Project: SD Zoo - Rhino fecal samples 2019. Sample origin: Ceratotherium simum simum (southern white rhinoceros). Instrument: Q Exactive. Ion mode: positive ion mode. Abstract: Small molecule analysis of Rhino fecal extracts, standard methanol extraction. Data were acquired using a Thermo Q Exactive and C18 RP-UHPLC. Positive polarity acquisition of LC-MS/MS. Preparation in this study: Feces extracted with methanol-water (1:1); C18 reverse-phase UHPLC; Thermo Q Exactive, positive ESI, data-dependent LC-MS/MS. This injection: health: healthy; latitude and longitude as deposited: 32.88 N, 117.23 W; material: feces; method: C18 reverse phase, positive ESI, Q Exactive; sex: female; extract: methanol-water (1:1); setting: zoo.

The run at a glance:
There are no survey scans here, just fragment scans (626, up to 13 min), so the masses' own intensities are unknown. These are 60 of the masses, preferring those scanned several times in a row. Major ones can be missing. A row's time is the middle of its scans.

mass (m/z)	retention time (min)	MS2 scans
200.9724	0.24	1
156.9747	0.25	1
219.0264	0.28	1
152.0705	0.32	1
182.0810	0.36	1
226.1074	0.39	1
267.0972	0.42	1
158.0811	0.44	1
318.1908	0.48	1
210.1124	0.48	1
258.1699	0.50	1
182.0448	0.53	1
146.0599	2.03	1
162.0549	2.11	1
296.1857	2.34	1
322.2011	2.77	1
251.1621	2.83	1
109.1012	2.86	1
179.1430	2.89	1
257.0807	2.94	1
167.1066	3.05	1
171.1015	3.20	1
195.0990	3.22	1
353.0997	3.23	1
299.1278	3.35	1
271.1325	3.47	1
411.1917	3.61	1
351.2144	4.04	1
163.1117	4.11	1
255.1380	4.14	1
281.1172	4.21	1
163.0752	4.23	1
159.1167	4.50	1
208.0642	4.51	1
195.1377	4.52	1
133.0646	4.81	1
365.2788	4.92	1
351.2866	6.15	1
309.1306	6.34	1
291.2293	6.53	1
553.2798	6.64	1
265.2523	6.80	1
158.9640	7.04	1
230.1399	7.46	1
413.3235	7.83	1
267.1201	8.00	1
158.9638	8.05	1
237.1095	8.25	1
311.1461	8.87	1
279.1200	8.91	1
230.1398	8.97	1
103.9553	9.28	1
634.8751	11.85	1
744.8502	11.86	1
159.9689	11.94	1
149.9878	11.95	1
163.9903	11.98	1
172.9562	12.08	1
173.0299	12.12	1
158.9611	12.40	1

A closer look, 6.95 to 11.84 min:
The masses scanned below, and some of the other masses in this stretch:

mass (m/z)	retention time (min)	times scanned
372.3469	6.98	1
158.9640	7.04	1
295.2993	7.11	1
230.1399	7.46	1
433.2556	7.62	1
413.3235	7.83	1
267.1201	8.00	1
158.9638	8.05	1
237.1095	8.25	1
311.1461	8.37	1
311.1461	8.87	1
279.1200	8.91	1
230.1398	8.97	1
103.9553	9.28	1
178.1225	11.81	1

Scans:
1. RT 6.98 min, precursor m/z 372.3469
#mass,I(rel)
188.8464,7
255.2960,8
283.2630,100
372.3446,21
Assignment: The ion is C22H46NO3+. (p = 0.97).
Peaks:
- 372.3446 = C22H46NO3+ (precursor)
- 283.2630 = C18H35O2+ loss of C4H11NO

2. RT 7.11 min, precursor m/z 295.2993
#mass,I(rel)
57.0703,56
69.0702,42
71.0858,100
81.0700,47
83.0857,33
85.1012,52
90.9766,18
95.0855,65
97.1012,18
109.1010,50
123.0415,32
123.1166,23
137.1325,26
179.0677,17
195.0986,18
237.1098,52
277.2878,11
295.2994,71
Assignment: The ion is C20H39O+. (p = 1.00).
Peaks:
- 295.2994 = C20H39O+ (precursor)
- 137.1325 = C10H17+
- 123.1166 = C9H15+
- 109.1010 = C8H13+
- 97.1012 = C7H13+
- 95.0855 = C7H11+
- 85.1012 = C6H13+
- 83.0857 = C6H11+
- 81.0700 = C6H9+
- 71.0858 = C5H11+
- 69.0702 = C5H9+
- 57.0703 = C4H9+

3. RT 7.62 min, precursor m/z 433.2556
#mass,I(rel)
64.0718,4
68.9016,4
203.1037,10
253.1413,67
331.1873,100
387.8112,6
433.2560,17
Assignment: C23H38NaO6+; most likely C23H38O6 as [M+Na]+. No structure assigned. (p = 0.93).
Peaks:
- 433.2560 = C23H38NaO6+ (precursor)
- 331.1873 = C18H28NaO4+
- 253.1413 = C12H22NaO4+
- 203.1037 = C11H16NaO2+
Possible structures for C23H38O6 [M+Na]+ (probability):
- CCC(C)C(=O)OC1CCCC2C=CC(C)C(CCC(O)CC(O)CC(=O)O)C21: 13%
- CC(C)(C)C(=O)OCC1(CO)CC(=CCCCCCCCCCCC=O)C(=O)O1: 7%
- something else: 80%

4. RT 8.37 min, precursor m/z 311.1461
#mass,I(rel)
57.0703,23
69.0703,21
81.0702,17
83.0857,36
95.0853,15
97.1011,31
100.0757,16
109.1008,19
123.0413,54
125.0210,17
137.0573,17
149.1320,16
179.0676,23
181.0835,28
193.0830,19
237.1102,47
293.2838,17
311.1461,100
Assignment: C14H24NaO6+; most likely C14H24O6 as [M+Na]+. No structure assigned. (p = 0.94).
Peaks:
- 311.1461 = C14H24NaO6+ (precursor)
- 237.1102 = C11H18NaO4+ loss of C3H6O2
- 193.0830 = C9H14NaO3+
- 181.0835 = C8H14NaO3+
- 179.0676 = C8H12NaO3+
- 149.1320 = C11H17+
- 137.0573 = C6H10NaO2+
- 125.0210 = C4H6NaO3+
- 123.0413 = C5H8NaO2+
- 109.1008 = C8H13+
- 97.1011 = C7H13+
- 95.0853 = C7H11+
- 83.0857 = C6H11+
- 81.0702 = C6H9+
- 69.0703 = C5H9+
- 57.0703 = C4H9+

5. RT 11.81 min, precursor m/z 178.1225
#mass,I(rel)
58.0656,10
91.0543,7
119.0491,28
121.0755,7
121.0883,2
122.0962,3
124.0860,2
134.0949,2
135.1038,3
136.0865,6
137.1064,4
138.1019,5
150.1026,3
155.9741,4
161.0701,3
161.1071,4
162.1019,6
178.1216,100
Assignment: C11H16NO+; most likely C11H15NO as [M+H]+. No structure assigned. (p = 0.95).
Peaks:
- 178.1216 = C11H16NO+ (precursor)
- 122.0962 = C8H12N+ loss of C3H4O
- 119.0491 = C8H7O+ loss of C3H9N
- 91.0543 = C7H7+ loss of C4H9NO
- 58.0656 = C3H8N+

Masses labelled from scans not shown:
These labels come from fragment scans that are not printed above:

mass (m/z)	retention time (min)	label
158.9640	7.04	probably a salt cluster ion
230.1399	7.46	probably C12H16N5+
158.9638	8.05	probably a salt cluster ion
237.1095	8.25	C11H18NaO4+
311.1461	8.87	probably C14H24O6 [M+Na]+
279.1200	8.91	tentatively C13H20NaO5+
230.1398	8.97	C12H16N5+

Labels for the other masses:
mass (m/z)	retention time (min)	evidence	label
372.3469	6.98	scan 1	C22H46NO3+
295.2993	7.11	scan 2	C20H39O+
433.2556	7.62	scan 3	probably C23H38O6 [M+Na]+
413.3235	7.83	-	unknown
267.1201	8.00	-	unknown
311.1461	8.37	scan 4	probably C14H24O6 [M+Na]+
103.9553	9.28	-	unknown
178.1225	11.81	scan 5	probably C11H15NO [M+H]+